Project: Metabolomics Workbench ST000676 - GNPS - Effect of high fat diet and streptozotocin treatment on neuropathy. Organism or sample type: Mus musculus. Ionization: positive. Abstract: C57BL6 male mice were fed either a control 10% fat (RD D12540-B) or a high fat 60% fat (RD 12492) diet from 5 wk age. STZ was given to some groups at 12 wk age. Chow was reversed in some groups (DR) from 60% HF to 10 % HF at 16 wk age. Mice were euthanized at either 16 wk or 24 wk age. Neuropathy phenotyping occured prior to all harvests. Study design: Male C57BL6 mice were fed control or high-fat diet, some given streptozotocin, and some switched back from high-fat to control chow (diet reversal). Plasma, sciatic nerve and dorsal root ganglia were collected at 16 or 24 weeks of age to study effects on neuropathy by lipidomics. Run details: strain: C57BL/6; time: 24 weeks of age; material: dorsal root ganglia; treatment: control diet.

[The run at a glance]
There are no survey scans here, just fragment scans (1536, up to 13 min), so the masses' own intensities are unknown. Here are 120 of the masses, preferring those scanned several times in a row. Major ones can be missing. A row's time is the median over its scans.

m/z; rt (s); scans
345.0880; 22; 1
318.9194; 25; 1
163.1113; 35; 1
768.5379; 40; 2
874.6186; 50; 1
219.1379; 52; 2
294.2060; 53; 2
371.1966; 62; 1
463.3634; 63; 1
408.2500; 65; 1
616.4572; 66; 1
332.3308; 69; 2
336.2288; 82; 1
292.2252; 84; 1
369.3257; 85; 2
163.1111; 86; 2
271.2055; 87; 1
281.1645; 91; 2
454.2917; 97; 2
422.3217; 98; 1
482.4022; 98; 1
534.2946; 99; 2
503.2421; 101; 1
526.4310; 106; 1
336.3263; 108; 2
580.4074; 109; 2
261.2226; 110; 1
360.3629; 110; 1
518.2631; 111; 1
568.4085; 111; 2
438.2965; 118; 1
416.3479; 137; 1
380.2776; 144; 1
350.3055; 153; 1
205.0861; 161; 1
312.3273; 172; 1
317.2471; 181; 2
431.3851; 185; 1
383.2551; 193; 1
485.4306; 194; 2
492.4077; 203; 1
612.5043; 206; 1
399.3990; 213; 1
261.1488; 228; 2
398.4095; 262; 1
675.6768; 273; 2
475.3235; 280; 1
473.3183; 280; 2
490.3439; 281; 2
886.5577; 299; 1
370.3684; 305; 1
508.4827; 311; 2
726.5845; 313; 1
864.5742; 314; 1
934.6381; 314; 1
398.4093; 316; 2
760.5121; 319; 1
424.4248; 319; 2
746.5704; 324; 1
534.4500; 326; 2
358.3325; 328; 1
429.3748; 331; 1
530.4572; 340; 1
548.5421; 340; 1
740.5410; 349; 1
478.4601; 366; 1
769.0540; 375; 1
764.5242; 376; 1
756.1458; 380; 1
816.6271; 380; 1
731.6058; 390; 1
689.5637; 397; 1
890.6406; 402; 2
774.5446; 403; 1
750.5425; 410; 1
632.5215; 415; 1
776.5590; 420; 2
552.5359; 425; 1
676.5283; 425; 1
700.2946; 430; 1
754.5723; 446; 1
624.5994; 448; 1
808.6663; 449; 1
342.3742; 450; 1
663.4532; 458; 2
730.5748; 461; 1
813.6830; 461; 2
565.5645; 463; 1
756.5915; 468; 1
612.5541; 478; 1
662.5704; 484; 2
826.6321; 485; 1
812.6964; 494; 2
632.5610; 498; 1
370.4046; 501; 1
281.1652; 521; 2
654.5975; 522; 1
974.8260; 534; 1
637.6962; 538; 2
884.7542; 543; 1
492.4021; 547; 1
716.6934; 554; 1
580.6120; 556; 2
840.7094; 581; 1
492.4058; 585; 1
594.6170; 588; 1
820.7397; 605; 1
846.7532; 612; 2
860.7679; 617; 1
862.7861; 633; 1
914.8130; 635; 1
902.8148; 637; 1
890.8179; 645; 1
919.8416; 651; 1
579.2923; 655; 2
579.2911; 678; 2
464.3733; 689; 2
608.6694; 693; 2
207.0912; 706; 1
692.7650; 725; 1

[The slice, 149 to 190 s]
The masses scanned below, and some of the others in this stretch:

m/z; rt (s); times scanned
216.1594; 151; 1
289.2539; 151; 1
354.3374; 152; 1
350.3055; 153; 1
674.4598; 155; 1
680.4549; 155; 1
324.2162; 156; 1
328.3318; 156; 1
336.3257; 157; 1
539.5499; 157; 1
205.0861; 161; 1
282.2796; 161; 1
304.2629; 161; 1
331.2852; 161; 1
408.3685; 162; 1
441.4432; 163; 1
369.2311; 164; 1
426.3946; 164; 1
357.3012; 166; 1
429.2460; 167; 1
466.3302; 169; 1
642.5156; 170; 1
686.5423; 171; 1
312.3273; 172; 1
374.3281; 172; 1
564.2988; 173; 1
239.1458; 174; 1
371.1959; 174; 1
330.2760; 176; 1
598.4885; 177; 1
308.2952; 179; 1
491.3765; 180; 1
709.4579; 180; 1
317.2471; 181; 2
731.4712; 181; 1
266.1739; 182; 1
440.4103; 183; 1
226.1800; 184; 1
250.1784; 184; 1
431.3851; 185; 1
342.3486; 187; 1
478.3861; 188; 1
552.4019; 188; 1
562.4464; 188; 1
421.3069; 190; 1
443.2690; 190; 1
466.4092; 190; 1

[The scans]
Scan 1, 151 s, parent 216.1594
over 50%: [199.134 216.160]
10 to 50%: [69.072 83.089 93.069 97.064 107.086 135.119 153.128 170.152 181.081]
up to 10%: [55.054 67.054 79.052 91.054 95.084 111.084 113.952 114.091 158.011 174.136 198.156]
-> The ion is C11H22NO3+.
Peak assignments: 216.160 = C11H22NO3+ (precursor) | 199.134 = C11H19O3+ | 153.128 = C10H17O+ | 114.091 = C6H12NO+ | 107.086 = C8H11+ | 97.064 = C6H9O+ | 93.069 = C7H9+ | 91.054 = C7H7+ | 67.054 = C5H7+ | 55.054 = C4H7+

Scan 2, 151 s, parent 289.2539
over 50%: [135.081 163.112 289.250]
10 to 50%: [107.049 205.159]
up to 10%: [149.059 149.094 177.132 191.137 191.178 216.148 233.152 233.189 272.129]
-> The ion is C20H33O+.
Peak assignments: 289.250 = C20H33O+ (precursor) | 233.189 = C16H25O+ | 205.159 = C14H21O+ | 191.178 = C14H23+ | 163.112 = C11H15O+ | 135.081 = C9H11O+ | 107.049 = C7H7O+

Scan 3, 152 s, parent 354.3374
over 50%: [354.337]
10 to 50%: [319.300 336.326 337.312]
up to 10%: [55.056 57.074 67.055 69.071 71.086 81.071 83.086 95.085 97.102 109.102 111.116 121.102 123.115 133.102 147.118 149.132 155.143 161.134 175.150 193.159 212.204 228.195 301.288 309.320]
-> The ion is C22H44NO2+.
Peak assignments: 354.337 = C22H44NO2+ (precursor) | 337.312 = C22H41O2+ | 336.326 = C22H42NO+ | 319.300 = C22H39O+ | 301.288 = C22H37+ | 228.195 = C13H26NO2+ | 193.159 = C13H21O+ | 161.134 = C12H17+ | 155.143 = C10H19O+ | 149.132 = C11H17+ | 147.118 = C11H15+ | 133.102 = C10H13+ | 121.102 = C9H13+ | 111.116 = C8H15+ | 109.102 = C8H13+ | 97.102 = C7H13+ | 95.085 = C7H11+ | 83.086 = C6H11+ | 71.086 = C5H11+ | 67.055 = C5H7+

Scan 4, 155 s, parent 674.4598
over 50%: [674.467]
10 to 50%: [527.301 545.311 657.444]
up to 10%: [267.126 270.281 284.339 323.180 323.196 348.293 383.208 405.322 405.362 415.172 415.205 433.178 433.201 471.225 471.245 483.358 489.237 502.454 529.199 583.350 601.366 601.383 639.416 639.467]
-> Best ion formula, uncertain: C39H64NO8+. A better scan would help confirm this.

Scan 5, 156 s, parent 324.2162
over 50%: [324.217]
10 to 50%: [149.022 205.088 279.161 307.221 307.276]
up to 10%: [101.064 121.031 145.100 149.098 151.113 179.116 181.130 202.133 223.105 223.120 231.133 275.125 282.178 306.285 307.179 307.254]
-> Best ion formula, uncertain: C18H30NO4+. A better scan would help confirm this.
Peak assignments: 324.217 = C18H30NO4+ (precursor) | 279.161 = C16H23O4+ | 149.022 = C8H5O3+

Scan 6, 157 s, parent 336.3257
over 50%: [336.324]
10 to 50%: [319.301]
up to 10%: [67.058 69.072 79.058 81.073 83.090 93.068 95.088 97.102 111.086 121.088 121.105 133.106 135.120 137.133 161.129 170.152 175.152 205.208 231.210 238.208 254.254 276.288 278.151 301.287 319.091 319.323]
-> Best ion formula, uncertain: C22H42NO+.
Peak assignments: 336.324 = C22H42NO+ (precursor) | 319.301 = C22H39O+ | 301.287 = C22H37+ | 137.133 = C10H17+ | 97.102 = C7H13+

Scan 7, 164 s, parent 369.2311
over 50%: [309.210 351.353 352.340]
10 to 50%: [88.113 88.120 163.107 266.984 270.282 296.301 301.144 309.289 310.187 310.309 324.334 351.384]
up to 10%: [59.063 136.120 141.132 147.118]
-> Precursor loses C2H4O2 to 309.210. By mass alone: 163.107 C6H15N2O3+, 88.113 C5H14N+. No confident formula. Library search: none.

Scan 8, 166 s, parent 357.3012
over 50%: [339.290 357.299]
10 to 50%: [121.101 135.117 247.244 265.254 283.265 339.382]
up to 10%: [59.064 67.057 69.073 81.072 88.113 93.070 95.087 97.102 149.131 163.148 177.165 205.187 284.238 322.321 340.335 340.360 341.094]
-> [M+H]+ of MG 18:1, C21H40O4.
Peak assignments: 357.299 = C21H41O4+ (precursor) | 339.290 = C21H39O3+ | 283.265 = C18H35O2+ | 265.254 = C18H33O+ | 247.244 = C18H31+ | 163.148 = C12H19+ | 135.117 = C10H15+ | 121.101 = C9H13+ | 97.102 = C7H13+ | 95.087 = C7H11+ | 93.070 = C7H9+

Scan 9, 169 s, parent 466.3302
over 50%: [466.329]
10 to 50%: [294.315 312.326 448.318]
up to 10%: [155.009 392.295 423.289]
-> Ion C23H49NO6P+, likely [M+H]+ of C23H48NO6P; structure open. Class: Glycerophospholipids.
Peak assignments: 466.329 = C23H49NO6P+ (precursor) | 448.318 = C23H47NO5P+ | 392.295 = C20H43NO4P+ | 312.326 = C20H42NO+ | 294.315 = C20H40N+

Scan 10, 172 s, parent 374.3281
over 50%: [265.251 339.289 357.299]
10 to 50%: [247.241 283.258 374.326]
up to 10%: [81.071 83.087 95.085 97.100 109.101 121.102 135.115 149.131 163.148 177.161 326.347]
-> [M+NH4]+ of MG 18:1, C21H40O4.
Peak assignments: 374.326 = C21H44NO4+ (precursor) | 357.299 = C21H41O4+ | 339.289 = C21H39O3+ | 265.251 = C18H33O+ | 247.241 = C18H31+ | 163.148 = C12H19+ | 149.131 = C11H17+ | 121.102 = C9H13+ | 109.101 = C8H13+

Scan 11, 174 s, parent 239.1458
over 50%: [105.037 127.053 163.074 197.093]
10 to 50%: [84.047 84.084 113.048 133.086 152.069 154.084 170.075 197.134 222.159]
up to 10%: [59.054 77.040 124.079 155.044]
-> Precursor loses C2H2O to 197.134. By mass alone: 77.040 C6H5+. No confident formula. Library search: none.

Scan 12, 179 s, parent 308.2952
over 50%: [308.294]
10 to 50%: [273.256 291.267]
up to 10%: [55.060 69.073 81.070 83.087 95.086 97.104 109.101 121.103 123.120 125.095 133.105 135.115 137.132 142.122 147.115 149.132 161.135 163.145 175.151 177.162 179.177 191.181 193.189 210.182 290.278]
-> The ion is C20H38NO+.
Peak assignments: 308.294 = C20H38NO+ (precursor) | 291.267 = C20H35O+ | 273.256 = C20H33+ | 191.181 = C14H23+ | 149.132 = C11H17+ | 142.122 = C8H16NO+ | 137.132 = C10H17+ | 125.095 = C8H13O+ | 109.101 = C8H13+ | 95.086 = C7H11+ | 83.087 = C6H11+ | 81.070 = C6H9+

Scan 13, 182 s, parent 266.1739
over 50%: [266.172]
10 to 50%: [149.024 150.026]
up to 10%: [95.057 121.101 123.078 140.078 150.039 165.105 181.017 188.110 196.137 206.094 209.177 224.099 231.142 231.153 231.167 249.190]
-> The ion is C13H25NNaO3+. This ion alone may not settle the call.

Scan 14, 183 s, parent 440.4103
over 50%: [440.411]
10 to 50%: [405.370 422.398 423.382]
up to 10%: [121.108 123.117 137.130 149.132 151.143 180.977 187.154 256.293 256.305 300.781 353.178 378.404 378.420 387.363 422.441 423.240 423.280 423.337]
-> The ion is C27H54NO3+.
Peak assignments: 440.411 = C27H54NO3+ (precursor) | 423.382 = C27H51O3+ | 422.398 = C27H52NO2+ | 405.370 = C27H49O2+ | 387.363 = C27H47O+ | 149.132 = C11H17+ | 123.117 = C9H15+

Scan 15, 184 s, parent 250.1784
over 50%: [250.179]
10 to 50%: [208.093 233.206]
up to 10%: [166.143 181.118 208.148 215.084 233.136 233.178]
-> The ion is C13H25NNaO2+. This ion alone may not settle the call.

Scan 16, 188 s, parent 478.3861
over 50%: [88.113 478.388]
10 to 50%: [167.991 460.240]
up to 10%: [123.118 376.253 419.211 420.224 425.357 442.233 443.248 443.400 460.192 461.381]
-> The ion is C29H52NO4+. A better scan would help confirm this.

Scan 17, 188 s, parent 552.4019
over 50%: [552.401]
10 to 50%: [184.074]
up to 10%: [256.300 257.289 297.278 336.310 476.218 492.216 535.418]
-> Ion C28H59NO7P+, likely [M+H]+ of C28H58NO7P; structure open. Class: Glycerophospholipids.
Peak assignments: 552.401 = C28H59NO7P+ (precursor) | 297.278 = C19H37O2+ | 256.300 = C17H38N+ | 184.074 = C5H15NO4P+

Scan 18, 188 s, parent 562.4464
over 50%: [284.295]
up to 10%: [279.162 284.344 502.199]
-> Best ion formula, uncertain: C32H61NNaO5+. This ion alone may not settle the call.
Peak assignments: 284.295 = C18H38NO+

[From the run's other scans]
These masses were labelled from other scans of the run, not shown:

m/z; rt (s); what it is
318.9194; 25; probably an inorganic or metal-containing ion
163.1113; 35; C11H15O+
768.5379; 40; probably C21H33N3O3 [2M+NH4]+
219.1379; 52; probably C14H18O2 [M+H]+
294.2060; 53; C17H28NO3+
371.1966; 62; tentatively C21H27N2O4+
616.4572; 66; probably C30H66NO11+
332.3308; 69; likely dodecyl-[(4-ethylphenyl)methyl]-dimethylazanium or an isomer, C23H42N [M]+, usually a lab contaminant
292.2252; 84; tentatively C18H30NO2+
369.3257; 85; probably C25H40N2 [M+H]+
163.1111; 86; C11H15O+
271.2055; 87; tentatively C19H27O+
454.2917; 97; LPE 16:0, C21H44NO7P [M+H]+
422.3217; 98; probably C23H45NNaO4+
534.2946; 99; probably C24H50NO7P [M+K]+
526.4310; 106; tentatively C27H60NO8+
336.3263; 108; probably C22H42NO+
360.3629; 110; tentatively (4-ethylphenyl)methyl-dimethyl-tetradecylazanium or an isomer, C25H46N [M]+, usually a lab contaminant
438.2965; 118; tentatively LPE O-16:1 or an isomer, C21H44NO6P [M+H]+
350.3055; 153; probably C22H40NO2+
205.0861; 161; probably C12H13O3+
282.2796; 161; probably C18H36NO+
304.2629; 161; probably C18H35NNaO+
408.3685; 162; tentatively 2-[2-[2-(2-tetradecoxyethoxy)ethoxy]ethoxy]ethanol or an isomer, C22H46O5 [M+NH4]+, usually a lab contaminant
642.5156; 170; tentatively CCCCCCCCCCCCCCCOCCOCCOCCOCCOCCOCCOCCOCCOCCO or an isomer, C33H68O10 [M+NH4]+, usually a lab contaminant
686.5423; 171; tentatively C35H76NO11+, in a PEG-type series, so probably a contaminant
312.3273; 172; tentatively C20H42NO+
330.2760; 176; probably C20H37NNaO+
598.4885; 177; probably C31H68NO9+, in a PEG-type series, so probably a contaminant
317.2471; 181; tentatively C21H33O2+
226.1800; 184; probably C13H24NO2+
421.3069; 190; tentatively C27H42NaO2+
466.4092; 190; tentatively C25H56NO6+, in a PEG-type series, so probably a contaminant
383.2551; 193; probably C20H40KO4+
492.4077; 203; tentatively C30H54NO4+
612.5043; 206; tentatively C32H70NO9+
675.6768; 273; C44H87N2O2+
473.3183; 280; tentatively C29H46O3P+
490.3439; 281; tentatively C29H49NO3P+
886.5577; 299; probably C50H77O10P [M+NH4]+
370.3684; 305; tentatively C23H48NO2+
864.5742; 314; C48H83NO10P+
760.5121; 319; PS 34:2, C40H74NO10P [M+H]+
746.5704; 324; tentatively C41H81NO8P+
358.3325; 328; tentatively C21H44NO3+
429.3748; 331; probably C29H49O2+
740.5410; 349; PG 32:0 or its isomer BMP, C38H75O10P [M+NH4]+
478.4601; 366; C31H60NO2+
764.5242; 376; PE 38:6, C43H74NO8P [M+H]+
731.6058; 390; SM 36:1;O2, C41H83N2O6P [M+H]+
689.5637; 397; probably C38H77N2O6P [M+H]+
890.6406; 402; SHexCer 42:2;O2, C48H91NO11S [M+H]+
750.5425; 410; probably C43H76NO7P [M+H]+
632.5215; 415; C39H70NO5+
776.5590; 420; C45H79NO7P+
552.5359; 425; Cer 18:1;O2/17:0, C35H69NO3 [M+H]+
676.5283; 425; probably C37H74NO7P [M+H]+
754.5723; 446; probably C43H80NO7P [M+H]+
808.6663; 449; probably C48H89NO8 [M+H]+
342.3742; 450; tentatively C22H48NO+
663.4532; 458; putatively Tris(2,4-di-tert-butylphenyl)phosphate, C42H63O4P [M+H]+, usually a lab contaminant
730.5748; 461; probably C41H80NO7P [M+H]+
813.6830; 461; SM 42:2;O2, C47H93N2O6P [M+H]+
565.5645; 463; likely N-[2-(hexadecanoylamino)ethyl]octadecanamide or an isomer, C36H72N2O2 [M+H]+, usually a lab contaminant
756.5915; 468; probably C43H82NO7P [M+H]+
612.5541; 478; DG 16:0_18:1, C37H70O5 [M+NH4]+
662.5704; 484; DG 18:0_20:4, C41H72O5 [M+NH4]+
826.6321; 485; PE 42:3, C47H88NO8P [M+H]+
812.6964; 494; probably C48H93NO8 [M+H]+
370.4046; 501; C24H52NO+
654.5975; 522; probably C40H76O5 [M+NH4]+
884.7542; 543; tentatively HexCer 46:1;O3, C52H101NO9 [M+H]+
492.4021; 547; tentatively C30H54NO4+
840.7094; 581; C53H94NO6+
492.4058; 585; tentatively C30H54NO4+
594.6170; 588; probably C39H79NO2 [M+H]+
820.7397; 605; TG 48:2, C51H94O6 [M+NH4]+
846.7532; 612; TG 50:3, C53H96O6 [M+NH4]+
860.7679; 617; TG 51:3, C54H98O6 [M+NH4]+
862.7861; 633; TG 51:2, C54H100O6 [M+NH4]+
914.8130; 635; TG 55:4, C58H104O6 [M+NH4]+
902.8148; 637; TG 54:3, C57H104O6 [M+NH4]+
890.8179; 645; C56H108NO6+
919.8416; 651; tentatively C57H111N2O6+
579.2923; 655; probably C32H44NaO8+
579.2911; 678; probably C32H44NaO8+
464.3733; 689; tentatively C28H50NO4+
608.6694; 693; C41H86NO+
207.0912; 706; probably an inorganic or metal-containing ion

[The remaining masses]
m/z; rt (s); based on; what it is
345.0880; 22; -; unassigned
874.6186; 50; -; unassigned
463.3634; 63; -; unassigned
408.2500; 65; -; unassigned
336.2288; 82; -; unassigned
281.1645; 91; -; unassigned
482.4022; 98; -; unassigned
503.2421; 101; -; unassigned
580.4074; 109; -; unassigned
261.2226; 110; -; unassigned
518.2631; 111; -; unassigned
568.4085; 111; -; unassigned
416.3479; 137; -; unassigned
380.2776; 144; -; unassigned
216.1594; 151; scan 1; C11H22NO3+
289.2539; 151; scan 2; C20H33O+
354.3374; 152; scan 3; C22H44NO2+
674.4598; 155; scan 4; tentatively C39H64NO8+
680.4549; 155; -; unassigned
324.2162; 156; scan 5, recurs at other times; tentatively C18H30NO4+ (perhaps background, or a peak's tail)
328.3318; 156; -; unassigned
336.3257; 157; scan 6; tentatively C22H42NO+
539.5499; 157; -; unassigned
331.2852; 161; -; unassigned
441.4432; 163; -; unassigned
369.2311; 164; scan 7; unassigned
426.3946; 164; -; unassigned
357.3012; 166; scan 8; MG 18:1, C21H40O4 [M+H]+
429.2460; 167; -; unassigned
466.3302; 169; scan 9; probably C23H48NO6P [M+H]+
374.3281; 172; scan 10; MG 18:1, C21H40O4 [M+NH4]+
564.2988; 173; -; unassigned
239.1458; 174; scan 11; unassigned
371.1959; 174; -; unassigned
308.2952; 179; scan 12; C20H38NO+
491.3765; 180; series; probably a PEG-type polymer or detergent, one of a series 44.026 Da apart in neutral mass
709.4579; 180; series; probably a PEG-type polymer or detergent, one of a series 44.026 Da apart in neutral mass
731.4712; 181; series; probably a PEG-type polymer or detergent, one of a series 44.026 Da apart in neutral mass
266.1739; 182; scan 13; probably C13H25NNaO3+
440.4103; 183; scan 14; C27H54NO3+
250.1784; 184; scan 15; probably C13H25NNaO2+
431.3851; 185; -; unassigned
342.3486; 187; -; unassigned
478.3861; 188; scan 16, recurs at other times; probably C29H52NO4+ (perhaps background, or a peak's tail)
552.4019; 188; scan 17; probably C28H58NO7P [M+H]+
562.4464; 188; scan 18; tentatively C32H61NNaO5+
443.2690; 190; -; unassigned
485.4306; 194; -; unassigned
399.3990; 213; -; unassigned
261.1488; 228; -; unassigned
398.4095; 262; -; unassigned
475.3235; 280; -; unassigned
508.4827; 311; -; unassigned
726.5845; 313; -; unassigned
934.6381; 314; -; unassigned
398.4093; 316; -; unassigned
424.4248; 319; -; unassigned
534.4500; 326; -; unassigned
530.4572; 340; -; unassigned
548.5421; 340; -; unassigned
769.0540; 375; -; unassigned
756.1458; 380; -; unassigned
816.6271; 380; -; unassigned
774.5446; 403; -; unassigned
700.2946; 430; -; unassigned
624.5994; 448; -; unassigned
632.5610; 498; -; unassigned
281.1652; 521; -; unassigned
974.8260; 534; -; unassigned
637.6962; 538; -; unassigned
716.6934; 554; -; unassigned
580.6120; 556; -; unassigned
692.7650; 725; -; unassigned